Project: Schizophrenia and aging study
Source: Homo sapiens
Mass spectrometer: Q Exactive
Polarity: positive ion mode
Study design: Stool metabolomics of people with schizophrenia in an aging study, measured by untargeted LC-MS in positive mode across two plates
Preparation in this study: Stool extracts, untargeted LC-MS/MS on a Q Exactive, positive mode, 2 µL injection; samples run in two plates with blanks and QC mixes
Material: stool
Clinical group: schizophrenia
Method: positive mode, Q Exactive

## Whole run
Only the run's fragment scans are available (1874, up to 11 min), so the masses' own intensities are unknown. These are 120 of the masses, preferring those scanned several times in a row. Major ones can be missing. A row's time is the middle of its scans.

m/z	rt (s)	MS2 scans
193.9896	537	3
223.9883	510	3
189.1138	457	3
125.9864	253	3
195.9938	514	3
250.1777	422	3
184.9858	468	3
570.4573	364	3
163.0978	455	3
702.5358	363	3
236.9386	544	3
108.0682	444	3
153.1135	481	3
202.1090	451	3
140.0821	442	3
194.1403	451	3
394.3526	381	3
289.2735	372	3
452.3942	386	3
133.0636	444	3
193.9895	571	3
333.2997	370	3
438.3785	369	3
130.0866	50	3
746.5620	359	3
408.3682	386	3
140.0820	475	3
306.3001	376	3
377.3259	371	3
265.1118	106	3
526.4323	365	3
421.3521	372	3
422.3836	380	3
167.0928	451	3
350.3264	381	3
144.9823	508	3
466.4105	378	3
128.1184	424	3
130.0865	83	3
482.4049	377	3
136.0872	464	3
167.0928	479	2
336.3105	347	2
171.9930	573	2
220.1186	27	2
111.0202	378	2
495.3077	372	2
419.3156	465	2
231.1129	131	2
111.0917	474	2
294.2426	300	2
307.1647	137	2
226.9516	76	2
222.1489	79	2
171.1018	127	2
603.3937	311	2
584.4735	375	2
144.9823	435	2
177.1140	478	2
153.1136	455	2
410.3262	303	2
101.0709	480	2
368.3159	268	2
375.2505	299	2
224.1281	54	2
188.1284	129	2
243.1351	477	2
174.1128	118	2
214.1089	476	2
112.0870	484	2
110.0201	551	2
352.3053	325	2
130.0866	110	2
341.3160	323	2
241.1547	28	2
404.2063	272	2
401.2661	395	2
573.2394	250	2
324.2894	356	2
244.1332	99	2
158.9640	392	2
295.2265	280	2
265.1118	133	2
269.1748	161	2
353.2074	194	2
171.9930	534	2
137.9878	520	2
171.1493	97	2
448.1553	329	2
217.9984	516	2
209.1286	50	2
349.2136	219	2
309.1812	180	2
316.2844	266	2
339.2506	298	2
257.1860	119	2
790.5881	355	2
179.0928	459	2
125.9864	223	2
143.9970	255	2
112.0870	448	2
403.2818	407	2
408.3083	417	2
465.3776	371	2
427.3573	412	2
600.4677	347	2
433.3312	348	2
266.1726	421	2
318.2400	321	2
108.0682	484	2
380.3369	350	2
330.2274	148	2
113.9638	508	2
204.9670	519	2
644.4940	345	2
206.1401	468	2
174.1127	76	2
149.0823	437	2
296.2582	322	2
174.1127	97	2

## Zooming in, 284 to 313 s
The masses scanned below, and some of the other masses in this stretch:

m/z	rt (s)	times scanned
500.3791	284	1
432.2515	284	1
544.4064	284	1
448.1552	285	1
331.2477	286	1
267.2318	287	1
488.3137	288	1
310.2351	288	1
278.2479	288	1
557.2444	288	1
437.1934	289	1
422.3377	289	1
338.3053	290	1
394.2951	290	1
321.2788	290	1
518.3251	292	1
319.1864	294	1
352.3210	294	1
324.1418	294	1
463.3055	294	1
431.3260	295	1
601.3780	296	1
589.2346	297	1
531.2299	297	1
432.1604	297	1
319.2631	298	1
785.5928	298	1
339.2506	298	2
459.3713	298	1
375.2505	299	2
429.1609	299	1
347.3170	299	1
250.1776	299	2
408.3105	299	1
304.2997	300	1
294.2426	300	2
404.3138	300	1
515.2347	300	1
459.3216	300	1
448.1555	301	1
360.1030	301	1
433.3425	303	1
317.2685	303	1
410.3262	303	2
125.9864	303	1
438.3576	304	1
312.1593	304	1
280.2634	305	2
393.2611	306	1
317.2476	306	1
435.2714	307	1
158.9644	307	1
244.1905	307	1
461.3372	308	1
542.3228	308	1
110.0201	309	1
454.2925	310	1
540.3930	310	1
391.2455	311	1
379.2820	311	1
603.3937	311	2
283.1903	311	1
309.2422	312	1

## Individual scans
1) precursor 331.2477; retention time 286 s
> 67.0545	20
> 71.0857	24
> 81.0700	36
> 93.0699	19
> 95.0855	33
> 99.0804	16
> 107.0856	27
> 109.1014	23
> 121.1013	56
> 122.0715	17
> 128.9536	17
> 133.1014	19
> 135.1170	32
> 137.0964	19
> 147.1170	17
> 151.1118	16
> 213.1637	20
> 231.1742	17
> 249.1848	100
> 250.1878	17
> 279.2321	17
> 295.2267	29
Likely formula C18H34O5 ([M+H]+, ion C18H35O5+).
Peak formulas, by exact mass:
- m/z 67.0545 C5H7+
- m/z 71.0857 C5H11+
- m/z 81.0700 C6H9+
- m/z 93.0699 C7H9+
- m/z 95.0855 C7H11+
- m/z 99.0804 C6H11O+
- m/z 107.0856 C8H11+
- m/z 109.1014 C8H13+
- m/z 121.1013 C9H13+
- m/z 133.1014 C10H13+
- m/z 135.1170 C10H15+
- m/z 137.0964 C9H13O+
- m/z 147.1170 C11H15+
- m/z 151.1118 C10H15O+
- m/z 213.1637 C16H21+
- m/z 231.1742 C16H23O+
- m/z 249.1848 C16H25O2+
- m/z 295.2267 C18H31O3+ (2 H2O lost)

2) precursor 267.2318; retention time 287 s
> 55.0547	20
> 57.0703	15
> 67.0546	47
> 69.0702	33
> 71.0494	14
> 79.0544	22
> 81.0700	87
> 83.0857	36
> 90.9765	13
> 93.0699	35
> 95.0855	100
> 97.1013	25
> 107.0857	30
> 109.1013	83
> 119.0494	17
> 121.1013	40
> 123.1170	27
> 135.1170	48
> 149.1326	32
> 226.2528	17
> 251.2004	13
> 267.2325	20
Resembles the [M+H]+ spectrum of FA 18:2;O (m/z 297.2424); the precursor differs by -CH2O. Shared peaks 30, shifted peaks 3. So [M+H]+ of C17H30O2. The link is tentative.
Peak formulas, by exact mass:
- m/z 55.0547 C4H7+
- m/z 57.0703 C4H9+
- m/z 67.0546 C5H7+
- m/z 69.0702 C5H9+
- m/z 71.0494 C4H7O+
- m/z 79.0544 C6H7+
- m/z 81.0700 C6H9+
- m/z 83.0857 C6H11+
- m/z 93.0699 C7H9+
- m/z 95.0855 C7H11+
- m/z 97.1013 C7H13+
- m/z 107.0857 C8H11+
- m/z 109.1013 C8H13+
- m/z 121.1013 C9H13+
- m/z 123.1170 C9H15+
- m/z 135.1170 C10H15+
- m/z 149.1326 C11H17+
- m/z 267.2325 precursor

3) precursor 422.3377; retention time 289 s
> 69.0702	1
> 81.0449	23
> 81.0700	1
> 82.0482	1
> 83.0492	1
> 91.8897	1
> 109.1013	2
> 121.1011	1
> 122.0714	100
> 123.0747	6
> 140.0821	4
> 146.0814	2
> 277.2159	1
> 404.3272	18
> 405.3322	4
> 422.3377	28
Likely formula C24H43N3O3 ([M+H]+, ion C24H44N3O3+).
Peak formulas, by exact mass:
- m/z 81.0449 C4H5N2+
- m/z 122.0714 C6H8N3+
- m/z 404.3272 C24H42N3O2+ (H2O lost)
- m/z 422.3377 precursor

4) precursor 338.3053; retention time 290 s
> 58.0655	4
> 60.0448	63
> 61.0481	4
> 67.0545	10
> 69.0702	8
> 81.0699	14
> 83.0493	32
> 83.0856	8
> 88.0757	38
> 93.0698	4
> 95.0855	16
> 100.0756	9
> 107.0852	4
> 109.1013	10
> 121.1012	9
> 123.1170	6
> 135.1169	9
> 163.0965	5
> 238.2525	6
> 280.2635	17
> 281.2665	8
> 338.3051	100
Composition C21H40NO2+; not identified further.
Peak formulas, by exact mass:
- m/z 58.0655 C3H8N+
- m/z 60.0448 C2H6NO+
- m/z 67.0545 C5H7+
- m/z 69.0702 C5H9+
- m/z 81.0699 C6H9+
- m/z 83.0493 C5H7O+
- m/z 83.0856 C6H11+
- m/z 88.0757 C4H10NO+
- m/z 93.0698 C7H9+
- m/z 95.0855 C7H11+
- m/z 100.0756 C5H10NO+
- m/z 107.0852 C8H11+
- m/z 109.1013 C8H13+
- m/z 121.1012 C9H13+
- m/z 123.1170 C9H15+
- m/z 135.1169 C10H15+
- m/z 238.2525 C16H32N+
- m/z 280.2635 C18H34NO+ (C3H6O lost)
- m/z 338.3051 precursor

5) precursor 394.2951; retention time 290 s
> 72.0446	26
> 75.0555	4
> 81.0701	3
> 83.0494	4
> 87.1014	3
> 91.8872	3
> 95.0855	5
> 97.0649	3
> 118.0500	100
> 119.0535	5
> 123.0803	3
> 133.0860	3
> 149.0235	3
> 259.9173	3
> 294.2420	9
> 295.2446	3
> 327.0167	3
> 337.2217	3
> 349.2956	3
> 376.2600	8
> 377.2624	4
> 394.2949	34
Best ion formula, uncertain: C23H40NO4+. This ion alone may not settle the call.
Peak formulas, by exact mass:
- m/z 72.0446 C3H6NO+
- m/z 83.0494 C5H7O+
- m/z 95.0855 C7H11+
- m/z 118.0500 C4H8NO3+
- m/z 294.2420 C18H32NO2+
- m/z 394.2949 precursor

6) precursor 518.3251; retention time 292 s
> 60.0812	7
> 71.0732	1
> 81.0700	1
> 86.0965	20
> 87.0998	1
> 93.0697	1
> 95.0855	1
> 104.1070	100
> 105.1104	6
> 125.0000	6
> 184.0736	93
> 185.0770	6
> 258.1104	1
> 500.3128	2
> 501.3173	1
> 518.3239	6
Lipid: LPC 18:3 (C26H48NO7P, [M+H]+).
Peak formulas, by exact mass:
- m/z 60.0812 C3H10N+
- m/z 86.0965 C5H12N+
- m/z 104.1070 C5H14NO+
- m/z 125.0000 C2H6O4P+
- m/z 184.0736 C5H15NO4P+
- m/z 518.3239 precursor

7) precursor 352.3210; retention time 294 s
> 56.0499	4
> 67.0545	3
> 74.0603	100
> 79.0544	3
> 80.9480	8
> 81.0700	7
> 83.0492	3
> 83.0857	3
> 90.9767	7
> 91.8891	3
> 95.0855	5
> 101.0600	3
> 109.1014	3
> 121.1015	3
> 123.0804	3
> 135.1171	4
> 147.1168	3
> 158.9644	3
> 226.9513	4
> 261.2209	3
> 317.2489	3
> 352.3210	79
Best ion formula, uncertain: C22H42NO2+.
Peak formulas, by exact mass:
- m/z 74.0603 C3H8NO+
- m/z 81.0700 C6H9+
- m/z 95.0855 C7H11+
- m/z 352.3210 precursor

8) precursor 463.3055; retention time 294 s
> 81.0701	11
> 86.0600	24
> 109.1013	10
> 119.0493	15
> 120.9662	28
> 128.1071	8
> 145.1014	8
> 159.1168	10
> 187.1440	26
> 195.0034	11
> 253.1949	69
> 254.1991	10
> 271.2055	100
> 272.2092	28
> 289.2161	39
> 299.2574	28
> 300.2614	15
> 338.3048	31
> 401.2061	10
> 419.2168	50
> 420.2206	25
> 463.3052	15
Composition C27H43O6+; not identified further.
Peak formulas, by exact mass:
- m/z 81.0701 C6H9+
- m/z 109.1013 C8H13+
- m/z 119.0493 C8H7O+
- m/z 145.1014 C11H13+
- m/z 159.1168 C12H15+
- m/z 253.1949 C19H25+
- m/z 271.2055 C19H27O+
- m/z 289.2161 C19H29O2+
- m/z 299.2574 C18H35O3+
- m/z 463.3052 precursor

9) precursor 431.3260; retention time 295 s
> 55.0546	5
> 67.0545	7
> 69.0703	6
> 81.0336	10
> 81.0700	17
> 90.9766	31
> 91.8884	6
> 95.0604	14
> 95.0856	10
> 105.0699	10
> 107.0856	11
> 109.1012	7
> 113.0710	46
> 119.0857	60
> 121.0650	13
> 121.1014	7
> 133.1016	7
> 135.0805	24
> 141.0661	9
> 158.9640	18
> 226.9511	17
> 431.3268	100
Low-mass fragments fit 141.0661 C6H9N2O2+, 135.0805 C9H11O+, 133.1016 C10H13+, 121.1014 C9H13+, 121.0650 C8H9O+, 119.0857 C9H11+, 113.0710 C5H9N2O+, 109.1012 C8H13+, 107.0856 C8H11+, 105.0699 C8H9+, 95.0856 C7H11+, 95.0604 C5H7N2+, 81.0700 C6H9+, 81.0336 C5H5O+, 69.0703 C5H9+, 67.0545 C5H7+, 55.0546 C4H7+.

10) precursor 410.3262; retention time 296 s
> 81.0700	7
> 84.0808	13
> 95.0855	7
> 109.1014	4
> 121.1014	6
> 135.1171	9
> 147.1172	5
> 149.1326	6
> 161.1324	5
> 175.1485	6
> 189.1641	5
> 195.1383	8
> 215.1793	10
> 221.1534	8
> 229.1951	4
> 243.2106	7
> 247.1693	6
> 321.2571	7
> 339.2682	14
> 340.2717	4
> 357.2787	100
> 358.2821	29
Composition C24H44NO4+; not identified further. Class: Steroids and steroid derivatives.
Peak formulas, by exact mass:
- m/z 81.0700 C6H9+
- m/z 95.0855 C7H11+
- m/z 109.1014 C8H13+
- m/z 121.1014 C9H13+
- m/z 135.1171 C10H15+
- m/z 147.1172 C11H15+
- m/z 149.1326 C11H17+
- m/z 161.1324 C12H17+
- m/z 175.1485 C13H19+
- m/z 189.1641 C14H21+
- m/z 195.1383 C12H19O2+
- m/z 215.1793 C16H23+
- m/z 221.1534 C14H21O2+
- m/z 321.2571 C24H33+
- m/z 339.2682 C24H35O+
- m/z 357.2787 C24H37O2+ (2 H2O + NH3 lost)

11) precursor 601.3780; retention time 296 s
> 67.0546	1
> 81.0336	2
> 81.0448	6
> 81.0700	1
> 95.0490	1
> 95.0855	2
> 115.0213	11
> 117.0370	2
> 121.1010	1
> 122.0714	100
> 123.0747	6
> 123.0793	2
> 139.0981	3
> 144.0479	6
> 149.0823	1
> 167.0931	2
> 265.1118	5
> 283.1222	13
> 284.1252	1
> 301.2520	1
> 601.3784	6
Low-mass fragments fit 122.0714 C6H8N3+, 81.0448 C4H5N2+.

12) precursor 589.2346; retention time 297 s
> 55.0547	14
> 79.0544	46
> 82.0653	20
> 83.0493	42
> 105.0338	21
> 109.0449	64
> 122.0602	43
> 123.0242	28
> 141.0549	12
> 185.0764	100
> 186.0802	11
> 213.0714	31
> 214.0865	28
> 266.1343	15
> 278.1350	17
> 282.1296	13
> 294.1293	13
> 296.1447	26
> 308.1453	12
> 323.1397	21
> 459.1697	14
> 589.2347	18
Low-mass fragments fit 141.0549 C7H9O3+, 122.0602 C7H8NO+, 83.0493 C5H7O+, 82.0653 C5H8N+, 79.0544 C6H7+, 55.0547 C4H7+.

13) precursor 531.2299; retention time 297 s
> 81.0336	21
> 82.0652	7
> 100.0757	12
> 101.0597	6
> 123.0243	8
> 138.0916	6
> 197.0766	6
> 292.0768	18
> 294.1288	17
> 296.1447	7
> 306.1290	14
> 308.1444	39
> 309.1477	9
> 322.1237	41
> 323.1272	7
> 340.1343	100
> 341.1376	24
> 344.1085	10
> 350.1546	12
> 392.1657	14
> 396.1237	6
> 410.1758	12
Low-mass fragments fit 138.0916 C8H12NO+, 101.0597 C5H9O2+, 100.0757 C5H10NO+, 82.0652 C5H8N+, 81.0336 C5H5O+.

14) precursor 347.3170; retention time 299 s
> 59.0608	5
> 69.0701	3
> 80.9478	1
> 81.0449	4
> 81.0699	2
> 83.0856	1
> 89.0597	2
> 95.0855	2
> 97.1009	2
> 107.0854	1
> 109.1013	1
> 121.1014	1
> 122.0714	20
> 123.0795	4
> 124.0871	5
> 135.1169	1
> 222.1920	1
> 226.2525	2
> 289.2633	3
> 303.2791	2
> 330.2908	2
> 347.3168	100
Likely formula C21H38N4 ([M+H]+, ion C21H39N4+).
Structure candidates for C21H38N4 [M+H]+, most likely first:
- 0.20 2-(4-tridecylpiperazin-1-yl)pyrimidine, CCCCCCCCCCCCCN1CCN(c2ncccn2)CC1
- 0.80 something else
Peak formulas, by exact mass:
- m/z 59.0608 C2H7N2+
- m/z 69.0701 C5H9+
- m/z 81.0449 C4H5N2+
- m/z 81.0699 C6H9+
- m/z 83.0856 C6H11+
- m/z 95.0855 C7H11+
- m/z 97.1009 C7H13+
- m/z 107.0854 C8H11+
- m/z 109.1013 C8H13+
- m/z 121.1014 C9H13+
- m/z 122.0714 C6H8N3+
- m/z 123.0795 C6H9N3+•
- m/z 124.0871 C6H10N3+
- m/z 135.1169 C10H15+
- m/z 226.2525 C15H32N+
- m/z 289.2633 C19H33N2+ (C2H6N2 lost)
- m/z 303.2791 C20H35N2+ (CH4N2 lost)
- m/z 330.2908 C21H36N3+ (NH3 lost)
- m/z 347.3168 precursor

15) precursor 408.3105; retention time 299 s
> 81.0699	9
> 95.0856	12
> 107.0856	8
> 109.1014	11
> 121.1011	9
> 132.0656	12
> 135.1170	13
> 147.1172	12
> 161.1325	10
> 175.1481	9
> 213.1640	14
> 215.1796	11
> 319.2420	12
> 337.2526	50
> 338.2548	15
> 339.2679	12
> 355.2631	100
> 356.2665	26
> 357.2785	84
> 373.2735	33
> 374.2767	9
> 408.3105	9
Composition C24H42NO4+; not identified further. Class: Steroids and steroid derivatives.
Peak formulas, by exact mass:
- m/z 81.0699 C6H9+
- m/z 95.0856 C7H11+
- m/z 107.0856 C8H11+
- m/z 109.1014 C8H13+
- m/z 121.1011 C9H13+
- m/z 135.1170 C10H15+
- m/z 147.1172 C11H15+
- m/z 161.1325 C12H17+
- m/z 175.1481 C13H19+
- m/z 213.1640 C16H21+
- m/z 215.1796 C16H23+
- m/z 319.2420 C24H31+
- m/z 337.2526 C24H33O+
- m/z 355.2631 C24H35O2+ (2 H2O + NH3 lost)
- m/z 373.2735 C24H37O3+ (H2O + NH3 lost)
- m/z 408.3105 precursor

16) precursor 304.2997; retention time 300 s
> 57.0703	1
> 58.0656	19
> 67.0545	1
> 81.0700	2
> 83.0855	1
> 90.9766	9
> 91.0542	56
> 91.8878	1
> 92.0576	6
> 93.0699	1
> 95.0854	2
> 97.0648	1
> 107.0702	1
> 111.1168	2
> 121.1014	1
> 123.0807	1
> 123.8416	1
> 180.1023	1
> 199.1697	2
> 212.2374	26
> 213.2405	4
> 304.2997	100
Benzododecinium, CCCCCCCCCCCC[N+](C)(C)Cc1ccccc1 or a close isomer (C21H38N, [M]+). Class: Benzene and substituted derivatives.
Peak formulas, by exact mass:
- m/z 58.0656 C3H8N+
- m/z 91.0542 C7H7+
- m/z 212.2374 C14H30N+ (C7H8 lost)
- m/z 304.2997 precursor

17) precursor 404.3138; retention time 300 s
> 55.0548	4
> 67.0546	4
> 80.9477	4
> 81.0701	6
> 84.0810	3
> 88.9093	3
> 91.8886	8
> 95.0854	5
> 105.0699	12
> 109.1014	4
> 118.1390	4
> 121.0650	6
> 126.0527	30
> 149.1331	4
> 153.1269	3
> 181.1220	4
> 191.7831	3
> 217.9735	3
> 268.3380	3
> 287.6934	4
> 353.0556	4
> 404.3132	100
Best ion formula, uncertain: C23H43NNaO3+.
Peak formulas, by exact mass:
- m/z 55.0548 C4H7+
- m/z 67.0546 C5H7+
- m/z 81.0701 C6H9+
- m/z 84.0810 C5H10N+
- m/z 95.0854 C7H11+
- m/z 105.0699 C8H9+
- m/z 109.1014 C8H13+
- m/z 121.0650 C8H9O+
- m/z 126.0527 C4H9NNaO2+
- m/z 149.1331 C11H17+
- m/z 153.1269 C10H17O+
- m/z 181.1220 C11H17O2+
- m/z 404.3132 precursor

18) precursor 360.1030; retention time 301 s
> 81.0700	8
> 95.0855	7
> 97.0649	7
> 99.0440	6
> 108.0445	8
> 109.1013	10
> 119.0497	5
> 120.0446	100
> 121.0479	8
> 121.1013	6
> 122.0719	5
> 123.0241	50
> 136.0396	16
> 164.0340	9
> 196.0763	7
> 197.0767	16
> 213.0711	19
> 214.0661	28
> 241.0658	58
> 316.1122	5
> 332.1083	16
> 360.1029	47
Losses from the precursor: CO to 332.1083. Low-mass fragments fit 122.0719 C6H8N3+, 121.1013 C9H13+, 109.1013 C8H13+, 108.0445 C6H6NO+, 99.0440 C5H7O2+, 97.0649 C6H9O+, 95.0855 C7H11+, 81.0700 C6H9+.

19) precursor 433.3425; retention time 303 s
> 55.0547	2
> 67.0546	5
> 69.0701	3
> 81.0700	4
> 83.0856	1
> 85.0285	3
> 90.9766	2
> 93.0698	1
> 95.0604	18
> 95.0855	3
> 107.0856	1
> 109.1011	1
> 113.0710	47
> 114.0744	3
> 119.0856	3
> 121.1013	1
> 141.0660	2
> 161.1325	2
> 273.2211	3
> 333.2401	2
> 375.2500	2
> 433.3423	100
Ion C26H45N2O3+; neutral C26H44N2O3, RDBE 6; structure open.
Peak formulas, by exact mass:
- m/z 67.0546 C5H7+
- m/z 69.0701 C5H9+
- m/z 81.0700 C6H9+
- m/z 85.0285 C4H5O2+
- m/z 95.0604 C5H7N2+
- m/z 95.0855 C7H11+
- m/z 113.0710 C5H9N2O+
- m/z 119.0856 C9H11+
- m/z 273.2211 C19H29O+
- m/z 433.3423 precursor

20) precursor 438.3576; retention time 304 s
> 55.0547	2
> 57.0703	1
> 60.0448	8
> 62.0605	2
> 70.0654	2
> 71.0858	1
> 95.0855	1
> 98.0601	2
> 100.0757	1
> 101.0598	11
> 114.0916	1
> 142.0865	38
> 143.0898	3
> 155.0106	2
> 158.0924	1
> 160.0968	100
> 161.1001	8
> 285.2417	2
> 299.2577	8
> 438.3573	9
Composition C26H48NO4+; not identified further.
Peak formulas, by exact mass:
- m/z 60.0448 C2H6NO+
- m/z 101.0598 C5H9O2+
- m/z 142.0865 C7H12NO2+
- m/z 160.0968 C7H14NO3+
- m/z 299.2577 C18H35O3+
- m/z 438.3573 precursor

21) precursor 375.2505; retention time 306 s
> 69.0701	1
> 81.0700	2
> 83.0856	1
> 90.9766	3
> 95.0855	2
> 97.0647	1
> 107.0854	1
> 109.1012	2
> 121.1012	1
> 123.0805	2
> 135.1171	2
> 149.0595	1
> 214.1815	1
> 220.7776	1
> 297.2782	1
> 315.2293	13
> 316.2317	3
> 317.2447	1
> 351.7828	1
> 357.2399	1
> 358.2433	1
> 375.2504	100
Likely formula C21H36O4 ([M+Na]+, ion C21H36NaO4+).
Peak formulas, by exact mass:
- m/z 69.0701 C5H9+
- m/z 81.0700 C6H9+
- m/z 83.0856 C6H11+
- m/z 95.0855 C7H11+
- m/z 97.0647 C6H9O+
- m/z 107.0854 C8H11+
- m/z 109.1012 C8H13+
- m/z 121.1012 C9H13+
- m/z 123.0805 C8H11O+
- m/z 135.1171 C10H15+
- m/z 149.0595 C9H9O2+
- m/z 315.2293 C19H32NaO2+ (C2H4O2 lost)
- m/z 317.2447 C19H34NaO2+ (C2H2O2 lost)
- m/z 357.2399 C21H34NaO3+ (H2O lost)
- m/z 375.2504 precursor

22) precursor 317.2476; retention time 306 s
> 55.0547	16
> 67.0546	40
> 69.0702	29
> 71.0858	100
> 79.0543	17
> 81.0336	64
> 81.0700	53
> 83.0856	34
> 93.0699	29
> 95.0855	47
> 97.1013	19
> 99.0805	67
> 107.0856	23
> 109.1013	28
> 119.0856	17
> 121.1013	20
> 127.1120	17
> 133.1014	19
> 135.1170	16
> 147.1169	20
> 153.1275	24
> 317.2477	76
Composition C21H33O2+; not identified further.
Structure candidates for C21H32O2 [M+H]+, most likely first:
- 0.11 CCCCCC(=O)C=CC=CCCCCCCCc1ccco1 (in silico)
- 0.89 something else
Peak formulas, by exact mass:
- m/z 55.0547 C4H7+
- m/z 67.0546 C5H7+
- m/z 69.0702 C5H9+
- m/z 71.0858 C5H11+
- m/z 79.0543 C6H7+
- m/z 81.0336 C5H5O+
- m/z 81.0700 C6H9+
- m/z 83.0856 C6H11+
- m/z 93.0699 C7H9+
- m/z 95.0855 C7H11+
- m/z 97.1013 C7H13+
- m/z 99.0805 C6H11O+
- m/z 107.0856 C8H11+
- m/z 109.1013 C8H13+
- m/z 119.0856 C9H11+
- m/z 121.1013 C9H13+
- m/z 127.1120 C8H15O+
- m/z 133.1014 C10H13+
- m/z 135.1170 C10H15+
- m/z 147.1169 C11H15+
- m/z 153.1275 C10H17O+
- m/z 317.2477 precursor

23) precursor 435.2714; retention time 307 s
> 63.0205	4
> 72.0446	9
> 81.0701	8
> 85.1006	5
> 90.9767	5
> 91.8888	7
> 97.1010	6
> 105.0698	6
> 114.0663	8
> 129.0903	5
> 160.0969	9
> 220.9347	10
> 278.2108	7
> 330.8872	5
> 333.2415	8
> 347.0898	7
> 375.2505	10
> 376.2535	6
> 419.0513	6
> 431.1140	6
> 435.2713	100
Best ion formula, uncertain: C23H40NaO6+. This scan alone may not settle the call.

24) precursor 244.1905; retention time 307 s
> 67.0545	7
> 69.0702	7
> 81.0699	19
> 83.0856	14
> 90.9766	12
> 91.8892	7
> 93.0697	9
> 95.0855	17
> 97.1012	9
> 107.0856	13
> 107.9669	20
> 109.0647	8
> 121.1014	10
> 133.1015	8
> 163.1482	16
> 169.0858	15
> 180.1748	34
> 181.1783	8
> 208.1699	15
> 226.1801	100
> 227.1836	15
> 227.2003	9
Likely formula C13H25NO3 ([M+H]+, ion C13H26NO3+). Class: Fatty Acyls.
Structure candidates for C13H25NO3 [M+H]+, most likely first:
- 0.21 13-amino-13-oxotridecanoic acid, NC(=O)CCCCCCCCCCCC(=O)O (in silico)
- 0.79 something else
Peak formulas, by exact mass:
- m/z 67.0545 C5H7+
- m/z 69.0702 C5H9+
- m/z 81.0699 C6H9+
- m/z 83.0856 C6H11+
- m/z 93.0697 C7H9+
- m/z 95.0855 C7H11+
- m/z 97.1012 C7H13+
- m/z 107.0856 C8H11+
- m/z 109.0647 C7H9O+
- m/z 121.1014 C9H13+
- m/z 133.1015 C10H13+
- m/z 163.1482 C12H19+
- m/z 180.1748 C12H22N+ (CH2O2 + H2O lost)
- m/z 208.1699 C13H22NO+ (2 H2O lost)
- m/z 226.1801 C13H24NO2+ (H2O lost)

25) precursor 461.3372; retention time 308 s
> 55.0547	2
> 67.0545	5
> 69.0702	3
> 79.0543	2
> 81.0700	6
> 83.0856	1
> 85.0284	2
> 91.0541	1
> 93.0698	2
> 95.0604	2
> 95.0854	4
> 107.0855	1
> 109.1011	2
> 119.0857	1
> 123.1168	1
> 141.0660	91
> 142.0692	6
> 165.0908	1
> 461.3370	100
Best ion formula, uncertain: C27H45N2O4+.
Peak formulas, by exact mass:
- m/z 67.0545 C5H7+
- m/z 81.0700 C6H9+
- m/z 95.0854 C7H11+
- m/z 141.0660 C6H9N2O2+
- m/z 461.3370 precursor

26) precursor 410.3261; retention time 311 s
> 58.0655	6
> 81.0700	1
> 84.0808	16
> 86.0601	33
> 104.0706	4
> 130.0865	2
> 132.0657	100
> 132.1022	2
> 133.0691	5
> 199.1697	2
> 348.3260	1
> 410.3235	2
Composition C24H44NO4+; not identified further. Class: Carboxylic acids and derivatives.
Peak formulas, by exact mass:
- m/z 58.0655 C3H8N+
- m/z 84.0808 C5H10N+
- m/z 86.0601 C4H8NO+
- m/z 132.0657 C5H10NO3+
- m/z 410.3235 precursor

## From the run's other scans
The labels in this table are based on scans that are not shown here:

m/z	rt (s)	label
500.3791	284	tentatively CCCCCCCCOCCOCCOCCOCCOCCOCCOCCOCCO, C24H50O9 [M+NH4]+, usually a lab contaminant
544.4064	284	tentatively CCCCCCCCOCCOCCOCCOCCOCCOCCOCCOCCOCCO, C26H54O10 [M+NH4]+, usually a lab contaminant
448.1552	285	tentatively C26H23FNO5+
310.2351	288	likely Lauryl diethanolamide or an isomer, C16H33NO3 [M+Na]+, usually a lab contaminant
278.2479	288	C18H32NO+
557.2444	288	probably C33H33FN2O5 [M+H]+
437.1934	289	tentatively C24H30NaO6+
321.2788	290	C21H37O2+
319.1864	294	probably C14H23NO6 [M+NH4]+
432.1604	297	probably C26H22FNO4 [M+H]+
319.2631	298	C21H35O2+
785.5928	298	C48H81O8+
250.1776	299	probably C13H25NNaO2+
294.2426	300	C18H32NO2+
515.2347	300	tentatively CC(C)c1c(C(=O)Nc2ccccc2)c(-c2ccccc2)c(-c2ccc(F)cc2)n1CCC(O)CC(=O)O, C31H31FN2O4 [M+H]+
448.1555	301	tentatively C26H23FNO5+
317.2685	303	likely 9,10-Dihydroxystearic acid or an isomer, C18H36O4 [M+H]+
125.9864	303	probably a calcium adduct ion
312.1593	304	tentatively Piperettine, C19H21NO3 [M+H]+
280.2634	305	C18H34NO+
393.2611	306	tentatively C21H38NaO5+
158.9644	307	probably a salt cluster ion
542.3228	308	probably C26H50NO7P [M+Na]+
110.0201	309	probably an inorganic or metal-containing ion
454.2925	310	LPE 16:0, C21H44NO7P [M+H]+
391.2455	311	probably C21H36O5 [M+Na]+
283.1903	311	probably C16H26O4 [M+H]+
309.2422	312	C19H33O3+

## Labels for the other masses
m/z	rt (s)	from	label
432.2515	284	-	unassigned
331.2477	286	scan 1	probably C18H34O5 [M+H]+
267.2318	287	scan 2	probably C17H30O2 [M+H]+
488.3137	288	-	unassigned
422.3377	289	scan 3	probably C24H43N3O3 [M+H]+
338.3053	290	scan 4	C21H40NO2+
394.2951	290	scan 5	tentatively C23H40NO4+
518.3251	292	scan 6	LPC 18:3, C26H48NO7P [M+H]+
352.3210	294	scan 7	tentatively C22H42NO2+
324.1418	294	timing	probably [M+Na]+ of the molecule that gives 319.1864 (C14H23NO6)
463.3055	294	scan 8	C27H43O6+
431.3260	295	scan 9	unassigned
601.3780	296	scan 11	unassigned
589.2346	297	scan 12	unassigned
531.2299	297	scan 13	unassigned
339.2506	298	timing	probably [M+Na]+ of the molecule that gives 317.2685 (likely 9,10-Dihydroxystearic acid or an isomer)
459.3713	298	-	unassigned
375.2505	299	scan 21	probably C21H36O4 [M+Na]+
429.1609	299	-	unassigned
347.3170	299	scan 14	probably C21H38N4 [M+H]+
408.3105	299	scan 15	C24H42NO4+
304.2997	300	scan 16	Benzododecinium or an isomer, C21H38N [M]+, usually a lab contaminant
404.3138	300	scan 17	tentatively C23H43NNaO3+
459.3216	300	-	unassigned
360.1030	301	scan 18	unassigned
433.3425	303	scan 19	C26H45N2O3+
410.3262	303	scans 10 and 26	C24H44NO4+
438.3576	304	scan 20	C26H48NO4+
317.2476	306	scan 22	C21H33O2+
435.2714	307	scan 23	tentatively C23H40NaO6+
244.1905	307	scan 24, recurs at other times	probably C13H25NO3 [M+H]+ (perhaps background, or a peak's tail)
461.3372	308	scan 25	tentatively C27H45N2O4+
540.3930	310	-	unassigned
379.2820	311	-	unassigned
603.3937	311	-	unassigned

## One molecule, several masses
- At 294 s, 2 masses probably come from one molecule, C14H23NO6: 319.1864 [M+NH4]+ and 324.1418 [M+Na]+.
- At 303 s, 2 masses probably come from one molecule, likely 9,10-Dihydroxystearic acid or an isomer (C18H36O4): 317.2685 [M+H]+ and 339.2506 [M+Na]+.